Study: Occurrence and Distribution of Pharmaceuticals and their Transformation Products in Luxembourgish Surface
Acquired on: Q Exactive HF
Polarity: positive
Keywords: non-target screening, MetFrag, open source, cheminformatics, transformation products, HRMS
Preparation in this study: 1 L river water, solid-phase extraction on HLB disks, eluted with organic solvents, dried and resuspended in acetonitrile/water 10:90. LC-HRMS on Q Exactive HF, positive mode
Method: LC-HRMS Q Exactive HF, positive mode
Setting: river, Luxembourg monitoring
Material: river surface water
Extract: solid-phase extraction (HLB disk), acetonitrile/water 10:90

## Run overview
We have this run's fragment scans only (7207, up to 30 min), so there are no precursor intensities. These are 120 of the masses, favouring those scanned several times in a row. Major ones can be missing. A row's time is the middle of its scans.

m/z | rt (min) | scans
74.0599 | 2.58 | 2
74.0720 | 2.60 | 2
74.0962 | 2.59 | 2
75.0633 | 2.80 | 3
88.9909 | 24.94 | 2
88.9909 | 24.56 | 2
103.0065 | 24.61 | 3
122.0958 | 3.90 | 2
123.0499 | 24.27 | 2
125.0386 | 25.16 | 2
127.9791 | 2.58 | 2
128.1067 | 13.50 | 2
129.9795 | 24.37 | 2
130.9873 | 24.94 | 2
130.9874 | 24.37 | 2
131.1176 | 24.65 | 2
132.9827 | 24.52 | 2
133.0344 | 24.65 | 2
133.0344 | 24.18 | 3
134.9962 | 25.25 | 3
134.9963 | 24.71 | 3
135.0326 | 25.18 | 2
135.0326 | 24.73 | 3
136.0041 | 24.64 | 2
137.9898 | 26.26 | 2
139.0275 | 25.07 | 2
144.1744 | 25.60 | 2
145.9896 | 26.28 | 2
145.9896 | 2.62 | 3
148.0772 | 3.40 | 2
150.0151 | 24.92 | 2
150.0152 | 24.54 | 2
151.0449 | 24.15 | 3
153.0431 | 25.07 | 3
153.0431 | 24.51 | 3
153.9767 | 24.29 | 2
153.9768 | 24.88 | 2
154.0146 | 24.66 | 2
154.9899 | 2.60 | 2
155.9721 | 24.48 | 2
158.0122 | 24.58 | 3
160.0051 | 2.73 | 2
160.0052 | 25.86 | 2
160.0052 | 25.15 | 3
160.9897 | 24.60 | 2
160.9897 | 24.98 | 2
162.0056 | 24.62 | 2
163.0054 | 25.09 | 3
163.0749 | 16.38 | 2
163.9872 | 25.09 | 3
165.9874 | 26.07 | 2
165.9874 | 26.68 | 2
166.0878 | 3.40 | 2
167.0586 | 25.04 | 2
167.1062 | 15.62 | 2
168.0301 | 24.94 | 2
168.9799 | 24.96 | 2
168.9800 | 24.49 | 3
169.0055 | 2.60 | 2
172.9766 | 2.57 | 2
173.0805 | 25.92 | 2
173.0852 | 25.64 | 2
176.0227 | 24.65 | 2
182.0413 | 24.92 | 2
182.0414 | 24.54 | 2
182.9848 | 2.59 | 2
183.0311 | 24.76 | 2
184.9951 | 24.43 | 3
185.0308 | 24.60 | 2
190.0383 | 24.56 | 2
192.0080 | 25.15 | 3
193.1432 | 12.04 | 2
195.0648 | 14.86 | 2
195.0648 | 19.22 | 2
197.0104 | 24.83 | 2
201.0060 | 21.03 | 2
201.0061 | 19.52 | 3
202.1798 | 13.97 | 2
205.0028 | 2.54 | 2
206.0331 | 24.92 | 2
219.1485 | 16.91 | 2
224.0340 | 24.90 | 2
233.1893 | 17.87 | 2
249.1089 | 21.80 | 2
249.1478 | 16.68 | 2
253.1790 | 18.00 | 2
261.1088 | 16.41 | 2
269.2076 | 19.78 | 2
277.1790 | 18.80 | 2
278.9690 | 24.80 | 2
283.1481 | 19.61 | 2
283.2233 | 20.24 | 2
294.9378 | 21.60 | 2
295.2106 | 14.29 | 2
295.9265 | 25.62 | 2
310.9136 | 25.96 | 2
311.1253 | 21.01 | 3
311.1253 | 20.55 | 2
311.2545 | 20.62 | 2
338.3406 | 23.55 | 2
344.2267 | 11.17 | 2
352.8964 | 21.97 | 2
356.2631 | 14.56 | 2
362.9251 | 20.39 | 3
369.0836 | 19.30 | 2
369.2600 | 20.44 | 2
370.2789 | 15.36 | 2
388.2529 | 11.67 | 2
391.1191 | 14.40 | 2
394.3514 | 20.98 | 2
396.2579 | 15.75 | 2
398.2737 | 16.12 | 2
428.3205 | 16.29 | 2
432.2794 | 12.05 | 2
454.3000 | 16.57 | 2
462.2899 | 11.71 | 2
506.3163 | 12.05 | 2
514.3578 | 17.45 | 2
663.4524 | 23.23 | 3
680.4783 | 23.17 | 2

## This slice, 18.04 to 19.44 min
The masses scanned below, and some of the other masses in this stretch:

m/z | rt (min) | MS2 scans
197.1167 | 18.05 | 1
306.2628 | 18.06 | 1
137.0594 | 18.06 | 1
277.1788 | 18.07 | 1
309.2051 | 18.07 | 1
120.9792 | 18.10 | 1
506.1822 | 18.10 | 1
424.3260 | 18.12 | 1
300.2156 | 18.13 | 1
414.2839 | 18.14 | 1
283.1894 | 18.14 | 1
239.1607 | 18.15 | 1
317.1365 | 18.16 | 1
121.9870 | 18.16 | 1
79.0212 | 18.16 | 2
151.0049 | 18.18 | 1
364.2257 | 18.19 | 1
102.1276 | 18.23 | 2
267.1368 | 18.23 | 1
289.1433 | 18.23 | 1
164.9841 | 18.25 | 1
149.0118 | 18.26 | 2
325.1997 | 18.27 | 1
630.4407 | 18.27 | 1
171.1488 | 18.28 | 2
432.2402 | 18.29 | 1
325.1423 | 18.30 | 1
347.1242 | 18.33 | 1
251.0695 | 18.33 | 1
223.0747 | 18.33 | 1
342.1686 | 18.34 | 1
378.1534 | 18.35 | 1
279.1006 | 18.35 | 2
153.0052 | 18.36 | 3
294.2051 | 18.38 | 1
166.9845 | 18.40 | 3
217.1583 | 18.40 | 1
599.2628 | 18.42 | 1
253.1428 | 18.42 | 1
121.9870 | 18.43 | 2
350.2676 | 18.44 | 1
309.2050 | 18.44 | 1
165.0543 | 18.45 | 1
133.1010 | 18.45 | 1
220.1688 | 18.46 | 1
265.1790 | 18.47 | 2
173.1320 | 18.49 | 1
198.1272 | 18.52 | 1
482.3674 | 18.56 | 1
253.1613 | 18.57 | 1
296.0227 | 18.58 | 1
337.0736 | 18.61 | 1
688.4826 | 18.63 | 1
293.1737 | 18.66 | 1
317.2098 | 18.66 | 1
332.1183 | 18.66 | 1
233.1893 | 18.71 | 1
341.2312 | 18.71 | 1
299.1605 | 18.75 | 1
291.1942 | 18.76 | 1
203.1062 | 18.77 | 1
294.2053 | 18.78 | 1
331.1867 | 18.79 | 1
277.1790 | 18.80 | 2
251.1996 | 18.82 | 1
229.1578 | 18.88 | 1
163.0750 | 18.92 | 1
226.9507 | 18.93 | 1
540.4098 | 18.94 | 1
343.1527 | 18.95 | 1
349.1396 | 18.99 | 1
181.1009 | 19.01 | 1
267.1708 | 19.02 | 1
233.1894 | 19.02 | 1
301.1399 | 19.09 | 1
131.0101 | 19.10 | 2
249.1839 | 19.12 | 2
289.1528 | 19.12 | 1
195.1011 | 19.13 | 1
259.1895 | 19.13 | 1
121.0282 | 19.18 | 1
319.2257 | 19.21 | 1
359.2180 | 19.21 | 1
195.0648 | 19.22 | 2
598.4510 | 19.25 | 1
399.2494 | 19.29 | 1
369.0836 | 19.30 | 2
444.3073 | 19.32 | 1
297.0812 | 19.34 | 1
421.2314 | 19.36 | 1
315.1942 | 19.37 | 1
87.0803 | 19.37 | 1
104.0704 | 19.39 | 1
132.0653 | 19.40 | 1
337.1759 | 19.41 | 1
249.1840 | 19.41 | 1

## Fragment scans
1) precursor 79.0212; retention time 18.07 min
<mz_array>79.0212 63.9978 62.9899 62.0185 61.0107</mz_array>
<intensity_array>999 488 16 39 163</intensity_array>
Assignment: Best structure, with high confidence: Dimethyl sulfoxide, C[S+](C)[O-] (C2H6OS, [M+H]+).
Fragment ions: m/z 61.0107 C2H5S+ (loss of H2O) | m/z 79.0212 precursor
Structure candidates for C2H6OS [M+H]+, most likely first: Dimethyl sulfoxide, C[S+](C)[O-], p=0.90 | other, p=0.10

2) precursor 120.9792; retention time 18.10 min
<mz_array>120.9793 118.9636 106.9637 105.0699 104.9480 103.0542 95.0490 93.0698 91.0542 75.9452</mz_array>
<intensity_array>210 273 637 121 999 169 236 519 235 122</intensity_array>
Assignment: Reads as nickel adduct ion (NiC2H7O2+).

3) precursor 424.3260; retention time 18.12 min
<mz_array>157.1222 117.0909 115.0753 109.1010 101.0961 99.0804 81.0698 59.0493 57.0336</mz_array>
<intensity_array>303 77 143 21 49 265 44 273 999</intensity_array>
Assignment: [M+NH4]+ of C21H42O7; best candidate, uncertain: C=CCOCC(C)OCC(C)OCC(C)OCC(C)OCC(C)OCC(C)O. Likely class: Organooxygen compounds.
Fragment ions: m/z 57.0336 C3H5O+ | m/z 59.0493 C3H7O+ | m/z 81.0698 C6H9+ | m/z 99.0804 C6H11O+ | m/z 101.0961 C6H13O+ | m/z 115.0753 C6H11O2+ | m/z 117.0909 C6H13O2+ | m/z 157.1222 C9H17O2+
Structure candidates for C21H42O7 [M+NH4]+, most likely first: C=CCOCC(C)OCC(C)OCC(C)OCC(C)OCC(C)OCC(C)O, p=0.61 | C=CCOC(C)COC(C)COC(C)COC(C)COC(C)COC(C)CO (in silico), p=0.03 | other, p=0.36

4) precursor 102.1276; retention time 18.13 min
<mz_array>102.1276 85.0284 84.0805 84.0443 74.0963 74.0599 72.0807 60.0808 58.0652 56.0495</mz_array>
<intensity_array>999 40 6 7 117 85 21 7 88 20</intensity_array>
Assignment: [M+H]+ of C6H15N; best candidate, uncertain: Triethylamine, CCN(CC)CC. Likely class: Organonitrogen compounds.
Fragment ions: m/z 58.0652 C3H8N+ (loss of C3H8) | m/z 60.0808 C3H10N+ (loss of C3H6) | m/z 72.0807 C4H10N+ (loss of C2H6) | m/z 74.0963 C4H12N+ (loss of C2H4) | m/z 102.1276 precursor
Structure candidates for C6H15N [M+H]+, most likely first: Triethylamine, CCN(CC)CC, p=0.55 | other, p=0.45

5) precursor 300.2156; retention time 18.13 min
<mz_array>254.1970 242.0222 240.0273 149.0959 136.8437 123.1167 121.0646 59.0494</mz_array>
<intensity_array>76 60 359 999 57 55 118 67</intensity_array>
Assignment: Likely formula C16H26O4 ([M+NH4]+, ion C16H30NO4+).
Fragment ions: m/z 59.0494 C3H7O+ | m/z 121.0646 C8H9O+ | m/z 123.1167 C9H15+ (loss of C7H15NO4) | m/z 149.0959 C10H13O+

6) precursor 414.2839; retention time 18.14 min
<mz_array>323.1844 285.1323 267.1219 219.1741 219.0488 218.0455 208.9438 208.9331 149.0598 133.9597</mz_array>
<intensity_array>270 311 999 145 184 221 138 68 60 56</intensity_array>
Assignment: Ion formula C22H40NO6+; adduct and structure open. Some main peaks are unassigned, so the spectrum may be mixed.

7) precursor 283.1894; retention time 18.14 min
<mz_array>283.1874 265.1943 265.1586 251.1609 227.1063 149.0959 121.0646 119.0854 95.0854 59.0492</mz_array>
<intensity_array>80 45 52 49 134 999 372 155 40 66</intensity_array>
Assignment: Elutes with scan 5, and together they fit one molecule, C16H26O4, as [M+NH4]+ there and [M+H]+ here. That would make the ion C16H27O4+.
Fragment ions: m/z 59.0492 C3H7O+ | m/z 119.0854 C9H11+ (loss of C7H16O4) | m/z 121.0646 C8H9O+ (loss of C8H18O3) | m/z 149.0959 C10H13O+ (loss of C6H14O3) | m/z 283.1874 precursor

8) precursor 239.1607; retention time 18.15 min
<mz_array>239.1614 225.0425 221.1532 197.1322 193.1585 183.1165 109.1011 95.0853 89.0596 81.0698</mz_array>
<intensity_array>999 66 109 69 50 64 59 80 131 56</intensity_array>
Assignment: Fragments with one fitting formula: 89.0596 C4H9O2+. Often a marker: 89.0596 (polyethylene glycol unit); isomers are possible. No confident formula. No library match.

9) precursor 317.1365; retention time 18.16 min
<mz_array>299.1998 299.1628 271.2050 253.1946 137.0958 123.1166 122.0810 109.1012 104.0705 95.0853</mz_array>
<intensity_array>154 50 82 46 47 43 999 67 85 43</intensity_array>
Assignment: Best ion formula, uncertain: C18H21O5+. The call may need more than this one scan. Some main peaks are unassigned, so the spectrum may be mixed.

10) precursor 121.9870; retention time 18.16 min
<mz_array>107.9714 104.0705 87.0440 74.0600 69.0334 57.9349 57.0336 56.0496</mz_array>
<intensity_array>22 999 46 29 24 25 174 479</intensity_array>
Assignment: Likely inorganic or metal-containing ion. This scan alone may not settle the call.

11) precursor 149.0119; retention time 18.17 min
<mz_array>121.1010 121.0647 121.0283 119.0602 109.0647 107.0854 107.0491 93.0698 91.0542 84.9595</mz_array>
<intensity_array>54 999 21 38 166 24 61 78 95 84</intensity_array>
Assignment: No confident formula. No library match.

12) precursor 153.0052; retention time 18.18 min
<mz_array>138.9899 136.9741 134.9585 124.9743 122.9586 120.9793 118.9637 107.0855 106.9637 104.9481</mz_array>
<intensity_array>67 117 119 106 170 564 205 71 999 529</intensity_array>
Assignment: Likely inorganic or metal-containing ion.

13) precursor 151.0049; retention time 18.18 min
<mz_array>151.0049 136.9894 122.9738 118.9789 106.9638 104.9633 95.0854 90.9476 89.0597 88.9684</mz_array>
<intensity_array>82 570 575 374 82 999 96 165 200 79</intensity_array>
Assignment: Likely inorganic or metal-containing ion.

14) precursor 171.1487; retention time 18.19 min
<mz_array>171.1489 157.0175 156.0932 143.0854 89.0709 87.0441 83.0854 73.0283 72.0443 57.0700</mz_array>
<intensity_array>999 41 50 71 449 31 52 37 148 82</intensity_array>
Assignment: [M+H]+ of C9H18N2O; a weak lead is 3-Cyclohexyl-1,1-dimethylurea, CN(C)C(=O)NC1CCCCC1 or something close to it.
Fragment ions: m/z 57.0700 C4H9+ (loss of C5H10N2O) | m/z 72.0443 C3H6NO+ (loss of C6H13N) | m/z 83.0854 C6H11+ (loss of C3H8N2O) | m/z 89.0709 C3H9N2O+ (loss of C6H10) | m/z 171.1489 precursor
Structure candidates for C9H18N2O [M+H]+, most likely first: 3-Cyclohexyl-1,1-dimethylurea, CN(C)C(=O)NC1CCCCC1, p=0.32 | other, p=0.68

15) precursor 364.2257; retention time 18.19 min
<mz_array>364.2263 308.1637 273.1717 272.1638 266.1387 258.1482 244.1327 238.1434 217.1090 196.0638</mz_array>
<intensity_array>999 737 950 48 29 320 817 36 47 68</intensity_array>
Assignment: Likely formula C24H29NO2 ([M+H]+, ion C24H30NO2+).
Fragment ions: m/z 244.1327 C15H18NO2+ (loss of C9H12) | m/z 258.1482 C16H20NO2+ (loss of C8H10) | m/z 272.1638 C17H22NO2+ (loss of C7H8) | m/z 273.1717 C17H23NO2+• | m/z 308.1637 C20H22NO2+ (loss of C4H8) | m/z 364.2263 precursor

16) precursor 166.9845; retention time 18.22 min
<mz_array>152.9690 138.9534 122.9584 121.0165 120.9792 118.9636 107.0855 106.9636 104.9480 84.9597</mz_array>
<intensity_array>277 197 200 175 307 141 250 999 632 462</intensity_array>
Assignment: Reads as nickel adduct ion (NiC3H9O4+).

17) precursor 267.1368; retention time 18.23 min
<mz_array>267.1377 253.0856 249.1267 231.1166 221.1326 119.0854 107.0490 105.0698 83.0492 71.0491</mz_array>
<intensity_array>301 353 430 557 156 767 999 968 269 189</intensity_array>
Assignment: Precursor loses H2O to 249.1267, 2 H2O to 231.1166, CH2O2 to 221.1326. Formula candidates: C18H19O2+ 0.89. Under C18H19O2+: assigned product ions: 249.1267 C18H17O+, 231.1166 C18H15+, 221.1326 C17H17+, 119.0854 C9H11+, 107.0490 C7H7O+, 105.0698 C8H9+, 83.0492 C5H7O+, 71.0491 C4H7O+. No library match.

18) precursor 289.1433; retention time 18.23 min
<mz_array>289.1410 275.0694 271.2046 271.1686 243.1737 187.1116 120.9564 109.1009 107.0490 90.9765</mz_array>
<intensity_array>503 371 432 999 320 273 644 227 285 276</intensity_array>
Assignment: Best ion formula, uncertain: C17H21O4+. This scan alone may not settle the call.
Fragment ions: m/z 107.0490 C7H7O+ (loss of C10H14O3) | m/z 109.1009 C8H13+ (loss of C9H8O4) | m/z 187.1116 C13H15O+ (loss of C4H6O3) | m/z 289.1410 precursor

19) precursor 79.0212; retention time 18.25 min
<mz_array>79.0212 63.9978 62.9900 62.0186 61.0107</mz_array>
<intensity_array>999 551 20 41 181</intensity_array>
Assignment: Best structure, with high confidence: Dimethyl sulfoxide, C[S+](C)[O-] (C2H6OS, [M+H]+).
Fragment ions: m/z 61.0107 C2H5S+ (loss of H2O) | m/z 79.0212 precursor
Structure candidates for C2H6OS [M+H]+, most likely first: Dimethyl sulfoxide, C[S+](C)[O-], p=0.90 | other, p=0.10

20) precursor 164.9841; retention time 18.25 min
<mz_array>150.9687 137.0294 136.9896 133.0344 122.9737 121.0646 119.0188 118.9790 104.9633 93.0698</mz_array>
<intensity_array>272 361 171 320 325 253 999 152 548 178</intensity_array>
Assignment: Precursor loses CO to 136.9896, C2H2O to 122.9737, CH2O2 to 118.9790, C2H4O2 to 104.9633. No confident formula. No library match.

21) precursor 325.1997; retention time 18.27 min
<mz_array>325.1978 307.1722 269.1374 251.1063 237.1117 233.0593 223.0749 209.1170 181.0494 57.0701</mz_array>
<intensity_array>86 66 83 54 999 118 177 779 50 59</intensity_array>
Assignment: Likely formula C18H28O5 ([M+H]+, ion C18H29O5+).
Fragment ions: m/z 57.0701 C4H9+ | m/z 181.0494 C9H9O4+ (loss of C9H20O) | m/z 209.1170 C12H17O3+ (loss of C6H12O2) | m/z 237.1117 C13H17O4+ (loss of C5H12O) | m/z 269.1374 C14H21O5+ (loss of C4H8) | m/z 325.1978 precursor

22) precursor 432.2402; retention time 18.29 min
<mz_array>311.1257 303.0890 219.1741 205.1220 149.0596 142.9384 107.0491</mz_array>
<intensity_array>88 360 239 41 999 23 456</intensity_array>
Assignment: Best ion formula, uncertain: C21H38NO6S+.
Fragment ions: m/z 107.0491 C7H7O+ | m/z 149.0596 C9H9O2+ | m/z 205.1220 C13H17O2+ | m/z 219.1741 C15H23O+ | m/z 303.0890 C13H19O6S+ (loss of C8H19N)
Structure candidates for C21H34O6S [M+NH4]+, most likely first: CC(C)(C)c1cc(CCC(=O)OCCCCS(=O)(=O)O)cc(C(C)(C)C)c1O (in silico), p=0.16 | other, p=0.84

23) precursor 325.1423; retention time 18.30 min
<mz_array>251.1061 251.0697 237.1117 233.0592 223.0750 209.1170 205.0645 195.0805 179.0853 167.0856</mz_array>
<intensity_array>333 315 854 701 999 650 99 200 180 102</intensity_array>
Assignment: Reads as calcium adduct ion (CaC14H25N2O4+).

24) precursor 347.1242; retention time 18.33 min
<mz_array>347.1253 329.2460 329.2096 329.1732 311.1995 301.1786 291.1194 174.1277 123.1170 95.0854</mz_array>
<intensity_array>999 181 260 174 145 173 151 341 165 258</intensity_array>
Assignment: Ion formula C20H20NaO4+; adduct and structure open. Another ion of the same compound would help confirm this.

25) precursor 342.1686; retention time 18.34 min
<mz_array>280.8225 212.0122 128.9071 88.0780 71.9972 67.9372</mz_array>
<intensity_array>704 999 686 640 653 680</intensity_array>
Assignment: Best ion formula, uncertain: C20H24NO4+. This scan alone may not settle the call.

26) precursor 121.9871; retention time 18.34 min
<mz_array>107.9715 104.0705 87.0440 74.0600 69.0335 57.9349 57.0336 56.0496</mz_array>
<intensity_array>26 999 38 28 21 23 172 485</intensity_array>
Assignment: Likely inorganic or metal-containing ion. This scan alone may not settle the call.

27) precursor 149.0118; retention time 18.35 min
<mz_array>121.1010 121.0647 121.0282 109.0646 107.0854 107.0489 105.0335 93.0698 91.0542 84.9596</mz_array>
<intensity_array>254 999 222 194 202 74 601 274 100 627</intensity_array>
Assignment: No confident formula. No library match.

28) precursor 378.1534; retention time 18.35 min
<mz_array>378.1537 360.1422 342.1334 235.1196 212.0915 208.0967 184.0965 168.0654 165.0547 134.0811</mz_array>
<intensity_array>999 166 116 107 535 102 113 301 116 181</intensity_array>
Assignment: Best ion formula, uncertain: C19H24NO7+.
Fragment ions: m/z 134.0811 C5H12NO3+ | m/z 165.0547 C9H9O3+ | m/z 168.0654 C8H10NO3+ | m/z 184.0965 C9H14NO3+ (loss of C10H10O4) | m/z 208.0967 C11H14NO3+ (loss of C8H10O4) | m/z 212.0915 C10H14NO4+ (loss of C9H10O3) | m/z 235.1196 C13H17NO3+• | m/z 342.1334 C19H20NO5+ (loss of 2 H2O) | m/z 360.1422 C19H22NO6+ (loss of H2O) | m/z 378.1537 precursor

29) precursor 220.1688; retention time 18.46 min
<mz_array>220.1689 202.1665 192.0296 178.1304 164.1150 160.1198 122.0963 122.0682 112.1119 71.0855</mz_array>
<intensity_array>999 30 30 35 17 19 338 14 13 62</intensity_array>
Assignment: Fragments with one fitting formula: 122.0963 C8H12N+, 71.0855 C5H11+. Formula candidates: C14H22NO+ 0.15. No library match.

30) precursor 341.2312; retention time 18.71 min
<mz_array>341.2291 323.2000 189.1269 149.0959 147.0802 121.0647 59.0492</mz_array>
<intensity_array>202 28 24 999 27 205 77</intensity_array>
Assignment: Best ion formula, uncertain: C19H33O5+.
Fragment ions: m/z 59.0492 C3H7O+ | m/z 121.0647 C8H9O+ | m/z 149.0959 C10H13O+ (loss of C9H20O4) | m/z 341.2291 precursor

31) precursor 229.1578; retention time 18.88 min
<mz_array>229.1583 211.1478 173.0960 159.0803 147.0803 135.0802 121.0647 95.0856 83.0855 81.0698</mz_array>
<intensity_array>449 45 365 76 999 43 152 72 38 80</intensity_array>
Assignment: Ion formula C16H21O+; adduct and structure open.
Fragment ions: m/z 81.0698 C6H9+ (loss of C10H12O) | m/z 95.0856 C7H11+ (loss of C9H10O) | m/z 121.0647 C8H9O+ (loss of C8H12) | m/z 135.0802 C9H11O+ (loss of C7H10) | m/z 147.0803 C10H11O+ (loss of C6H10) | m/z 159.0803 C11H11O+ (loss of C5H10) | m/z 173.0960 C12H13O+ (loss of C4H8) | m/z 211.1478 C16H19+ (loss of H2O) | m/z 229.1583 precursor

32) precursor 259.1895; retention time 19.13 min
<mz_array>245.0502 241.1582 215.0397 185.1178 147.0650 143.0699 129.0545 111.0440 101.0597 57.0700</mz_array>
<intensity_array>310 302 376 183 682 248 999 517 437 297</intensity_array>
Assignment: Likely formula C14H26O4 ([M+H]+, ion C14H27O4+).
Fragment ions: m/z 57.0700 C4H9+ | m/z 101.0597 C5H9O2+ (loss of C9H18O2) | m/z 111.0440 C6H7O2+ | m/z 129.0545 C6H9O3+ (loss of C8H18O) | m/z 143.0699 C7H11O3+ (loss of C7H16O) | m/z 147.0650 C6H11O4+ (loss of C8H16) | m/z 185.1178 C10H17O3+ (loss of C4H10O)

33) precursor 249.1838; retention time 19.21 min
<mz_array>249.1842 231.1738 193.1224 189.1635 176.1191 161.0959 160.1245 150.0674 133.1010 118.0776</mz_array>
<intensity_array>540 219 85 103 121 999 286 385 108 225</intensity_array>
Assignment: Best ion formula, uncertain: C16H25O2+.
Fragment ions: m/z 118.0776 C9H10+• | m/z 133.1010 C10H13+ (loss of C6H12O2) | m/z 150.0674 C9H10O2+• | m/z 160.1245 C12H16+• | m/z 161.0959 C11H13O+ (loss of C5H12O) | m/z 176.1191 C12H16O+• | m/z 189.1635 C14H21+ (loss of C2H4O2) | m/z 193.1224 C12H17O2+ (loss of C4H8) | m/z 231.1738 C16H23O+ (loss of H2O) | m/z 249.1842 precursor

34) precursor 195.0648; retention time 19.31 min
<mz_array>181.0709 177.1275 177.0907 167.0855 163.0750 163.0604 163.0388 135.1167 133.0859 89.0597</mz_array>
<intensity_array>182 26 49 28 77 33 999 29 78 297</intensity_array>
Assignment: Likely formula C10H10O4 ([M+H]+, ion C10H11O4+). Likely class: Benzene and substituted derivatives.
Fragment ions: m/z 163.0388 C9H7O3+ (loss of CH4O)

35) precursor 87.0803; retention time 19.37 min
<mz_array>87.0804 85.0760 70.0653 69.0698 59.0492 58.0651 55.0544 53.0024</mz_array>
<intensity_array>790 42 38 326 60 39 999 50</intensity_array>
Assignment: Likely formula C5H10O ([M+H]+, ion C5H11O+). Likely class: Organooxygen compounds.
Fragment ions: m/z 55.0544 C4H7+ (loss of CH4O) | m/z 59.0492 C3H7O+ (loss of C2H4) | m/z 69.0698 C5H9+ (loss of H2O) | m/z 87.0804 precursor
Structure candidates for C5H10O [M+H]+, most likely first: Pentanal, CCCCC=O, p=0.06 | 2-Pentanone, CCCC(C)=O, p=0.05 | Isovaleraldehyde, CC(C)CC=O, p=0.05 | other, p=0.84

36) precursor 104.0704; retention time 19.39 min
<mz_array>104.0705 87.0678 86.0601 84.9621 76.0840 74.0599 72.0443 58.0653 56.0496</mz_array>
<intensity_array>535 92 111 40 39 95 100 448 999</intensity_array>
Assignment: Ion formula C4H10NO2+; adduct and structure open.
Fragment ions: m/z 56.0496 C3H6N+ (loss of CH4O2) | m/z 58.0653 C3H8N+ (loss of CH2O2) | m/z 72.0443 C3H6NO+ (loss of CH4O) | m/z 74.0599 C3H8NO+ (loss of CH2O) | m/z 86.0601 C4H8NO+ (loss of H2O) | m/z 104.0705 precursor

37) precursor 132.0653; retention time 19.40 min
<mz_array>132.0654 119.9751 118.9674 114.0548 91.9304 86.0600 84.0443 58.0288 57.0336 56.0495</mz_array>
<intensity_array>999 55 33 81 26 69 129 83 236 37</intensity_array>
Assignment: Likely formula C5H9NO3 ([M+H]+, ion C5H10NO3+).
Fragment ions: m/z 56.0495 C3H6N+ (loss of C2H4O3) | m/z 57.0336 C3H5O+ (loss of C2H5NO2) | m/z 58.0288 C2H4NO+ (loss of C3H6O2) | m/z 84.0443 C4H6NO+ (loss of CH4O2) | m/z 86.0600 C4H8NO+ (loss of CH2O2) | m/z 114.0548 C5H8NO2+ (loss of H2O) | m/z 132.0654 precursor
Structure candidates for C5H9NO3 [M+H]+, most likely first: [2-(hydroxymethyl)-4,5-dihydro-1,3-oxazol-4-yl]methanol, OCC1=NC(CO)CO1, p=0.17 | 2-(hydroxymethyl)-3,4-dihydro-2H-pyrrole-3,4-diol, OCC1N=CC(O)C1O, p=0.06 | [4-(hydroxymethyl)-5H-1,3-oxazol-4-yl]methanol, OCC1(CO)COC=N1, p=0.06 | 5-(hydroxymethyl)-4,6-dihydro-1,3-oxazin-5-ol, OCC1(O)CN=COC1, p=0.04 | O=CN1CC(O)(CO)C1 (in silico), p=0.03 | other, p=0.64

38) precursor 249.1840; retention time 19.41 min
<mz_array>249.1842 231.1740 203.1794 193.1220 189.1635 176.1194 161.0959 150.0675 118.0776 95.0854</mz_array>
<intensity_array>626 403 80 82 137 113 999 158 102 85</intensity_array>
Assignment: Ion formula C16H25O2+; adduct and structure open.
Fragment ions: m/z 95.0854 C7H11+ (loss of C9H14O2) | m/z 118.0776 C9H10+• | m/z 150.0675 C9H10O2+• | m/z 161.0959 C11H13O+ (loss of C5H12O) | m/z 176.1194 C12H16O+• | m/z 189.1635 C14H21+ (loss of C2H4O2) | m/z 193.1220 C12H17O2+ (loss of C4H8) | m/z 203.1794 C15H23+ (loss of CH2O2) | m/z 231.1740 C16H23O+ (loss of H2O) | m/z 249.1842 precursor

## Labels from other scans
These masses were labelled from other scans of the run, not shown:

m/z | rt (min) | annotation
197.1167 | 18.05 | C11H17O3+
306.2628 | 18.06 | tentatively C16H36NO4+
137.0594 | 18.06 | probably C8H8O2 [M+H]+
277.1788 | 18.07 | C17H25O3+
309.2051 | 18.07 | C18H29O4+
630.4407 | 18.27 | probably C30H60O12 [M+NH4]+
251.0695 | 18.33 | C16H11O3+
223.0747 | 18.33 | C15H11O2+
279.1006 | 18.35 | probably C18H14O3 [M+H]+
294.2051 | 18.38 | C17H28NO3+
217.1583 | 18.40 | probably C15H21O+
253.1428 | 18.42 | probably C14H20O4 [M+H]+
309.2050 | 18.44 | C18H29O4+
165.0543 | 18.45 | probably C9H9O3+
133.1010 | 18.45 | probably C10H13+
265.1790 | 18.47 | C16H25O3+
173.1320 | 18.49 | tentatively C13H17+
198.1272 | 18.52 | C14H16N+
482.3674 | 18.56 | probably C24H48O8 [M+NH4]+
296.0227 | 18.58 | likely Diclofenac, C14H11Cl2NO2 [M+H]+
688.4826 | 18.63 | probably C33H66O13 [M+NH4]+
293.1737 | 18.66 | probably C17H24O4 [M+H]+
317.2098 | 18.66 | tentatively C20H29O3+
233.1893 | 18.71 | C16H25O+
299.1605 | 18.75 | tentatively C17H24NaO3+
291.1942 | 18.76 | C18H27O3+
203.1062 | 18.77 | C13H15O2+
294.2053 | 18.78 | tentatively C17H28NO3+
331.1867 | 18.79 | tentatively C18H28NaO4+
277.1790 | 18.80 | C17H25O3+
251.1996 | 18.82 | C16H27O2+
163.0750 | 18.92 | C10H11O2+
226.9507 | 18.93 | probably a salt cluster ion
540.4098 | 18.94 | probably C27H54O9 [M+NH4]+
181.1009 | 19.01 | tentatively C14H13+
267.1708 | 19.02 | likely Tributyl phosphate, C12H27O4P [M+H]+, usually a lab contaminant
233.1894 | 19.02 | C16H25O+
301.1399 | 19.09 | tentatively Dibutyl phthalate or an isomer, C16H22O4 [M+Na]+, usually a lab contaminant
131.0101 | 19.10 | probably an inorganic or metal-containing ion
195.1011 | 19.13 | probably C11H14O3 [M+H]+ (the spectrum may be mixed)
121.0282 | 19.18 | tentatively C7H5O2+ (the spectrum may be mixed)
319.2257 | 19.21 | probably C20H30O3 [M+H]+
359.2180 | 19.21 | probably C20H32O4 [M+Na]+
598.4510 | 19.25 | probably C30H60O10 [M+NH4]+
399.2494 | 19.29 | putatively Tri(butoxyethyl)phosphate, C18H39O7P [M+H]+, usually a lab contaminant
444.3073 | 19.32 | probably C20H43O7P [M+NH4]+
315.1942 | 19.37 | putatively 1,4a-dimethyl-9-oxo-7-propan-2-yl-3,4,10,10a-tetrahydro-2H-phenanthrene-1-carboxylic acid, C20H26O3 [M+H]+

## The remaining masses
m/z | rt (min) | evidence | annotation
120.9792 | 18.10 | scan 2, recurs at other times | probably a nickel adduct ion (perhaps background, or a peak's tail)
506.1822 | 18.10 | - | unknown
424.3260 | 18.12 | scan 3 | tentatively C=CCOCC(C)OCC(C)OCC(C)OCC(C)OCC(C)OCC(C)O, C21H42O7 [M+NH4]+, usually a lab contaminant
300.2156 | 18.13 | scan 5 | probably C16H26O4 [M+NH4]+
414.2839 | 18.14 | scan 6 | probably C22H40NO6+ (the spectrum may be mixed)
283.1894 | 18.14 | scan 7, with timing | probably [M+H]+ of the molecule that gives 300.2156 (C16H26O4)
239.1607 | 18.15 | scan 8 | unknown
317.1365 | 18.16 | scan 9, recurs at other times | tentatively C18H21O5+ (the spectrum may be mixed) (perhaps background, or a peak's tail)
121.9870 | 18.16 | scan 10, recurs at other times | probably an inorganic or metal-containing ion (perhaps background, or a peak's tail)
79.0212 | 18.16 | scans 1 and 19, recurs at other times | Dimethyl sulfoxide, C2H6OS [M+H]+, usually a lab contaminant (perhaps background, or a peak's tail)
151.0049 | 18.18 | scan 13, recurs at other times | probably an inorganic or metal-containing ion (perhaps background, or a peak's tail)
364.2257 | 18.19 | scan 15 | probably C24H29NO2 [M+H]+
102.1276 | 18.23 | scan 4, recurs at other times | tentatively Triethylamine, C6H15N [M+H]+, usually a lab contaminant (perhaps background, or a peak's tail)
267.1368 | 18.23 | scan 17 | unknown
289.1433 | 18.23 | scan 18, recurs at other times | tentatively C17H21O4+ (perhaps background, or a peak's tail)
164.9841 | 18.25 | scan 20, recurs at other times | unknown (perhaps background, or a peak's tail)
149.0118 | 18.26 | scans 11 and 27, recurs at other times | unknown (perhaps background, or a peak's tail)
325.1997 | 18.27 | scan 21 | probably C18H28O5 [M+H]+
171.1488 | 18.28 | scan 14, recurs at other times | tentatively 3-Cyclohexyl-1,1-dimethylurea or an isomer, C9H18N2O [M+H]+ (perhaps background, or a peak's tail)
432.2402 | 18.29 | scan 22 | tentatively C21H38NO6S+
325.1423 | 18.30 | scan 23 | probably a calcium adduct ion
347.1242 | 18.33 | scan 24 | probably C20H20NaO4+
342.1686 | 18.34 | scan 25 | tentatively C20H24NO4+
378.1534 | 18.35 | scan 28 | tentatively C19H24NO7+
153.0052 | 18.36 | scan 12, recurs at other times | probably an inorganic or metal-containing ion (perhaps background, or a peak's tail)
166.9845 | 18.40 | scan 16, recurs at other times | probably a nickel adduct ion (perhaps background, or a peak's tail)
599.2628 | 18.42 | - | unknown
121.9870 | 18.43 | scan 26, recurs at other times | probably an inorganic or metal-containing ion (perhaps background, or a peak's tail)
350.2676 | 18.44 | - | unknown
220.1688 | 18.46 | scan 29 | unknown
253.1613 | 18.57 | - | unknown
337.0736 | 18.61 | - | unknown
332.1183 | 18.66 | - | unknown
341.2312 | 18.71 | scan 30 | tentatively C19H33O5+
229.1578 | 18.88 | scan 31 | C16H21O+
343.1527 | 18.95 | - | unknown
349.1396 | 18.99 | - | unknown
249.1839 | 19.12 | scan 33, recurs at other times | tentatively C16H25O2+ (perhaps background, or a peak's tail)
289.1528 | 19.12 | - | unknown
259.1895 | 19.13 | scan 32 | probably C14H26O4 [M+H]+
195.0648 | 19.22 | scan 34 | probably C10H10O4 [M+H]+
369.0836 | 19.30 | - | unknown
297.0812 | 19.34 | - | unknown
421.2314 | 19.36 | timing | probably [M+Na]+ of the molecule that gives 399.2494 (putatively Tri(butoxyethyl)phosphate), usually a lab contaminant
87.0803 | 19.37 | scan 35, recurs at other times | probably C5H10O [M+H]+ (perhaps background, or a peak's tail)
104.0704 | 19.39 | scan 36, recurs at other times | C4H10NO2+ (perhaps background, or a peak's tail)
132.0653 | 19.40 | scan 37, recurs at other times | probably C5H9NO3 [M+H]+ (perhaps background, or a peak's tail)
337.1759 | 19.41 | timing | probably [M+Na]+ of the molecule that gives 315.1942 (C20H26O3)
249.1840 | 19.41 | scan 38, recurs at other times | C16H25O2+ (perhaps background, or a peak's tail)

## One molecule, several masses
- At 18.13 min, 2 masses probably come from one molecule, C16H26O4: 300.2156 [M+NH4]+ and 283.1894 [M+H]+.
- At 19.29 min, 2 masses probably come from one molecule, putatively Tri(butoxyethyl)phosphate (C18H39O7P), usually a lab contaminant: 399.2494 [M+H]+ and 421.2314 [M+Na]+.
- At 19.37 min, 2 masses probably come from one molecule, putatively 1,4a-dimethyl-9-oxo-7-propan-2-yl-3,4,10,10a-tetrahydro-2H-phenanthrene-1-carboxylic acid (C20H26O3): 315.1942 [M+H]+ and 337.1759 [M+Na]+.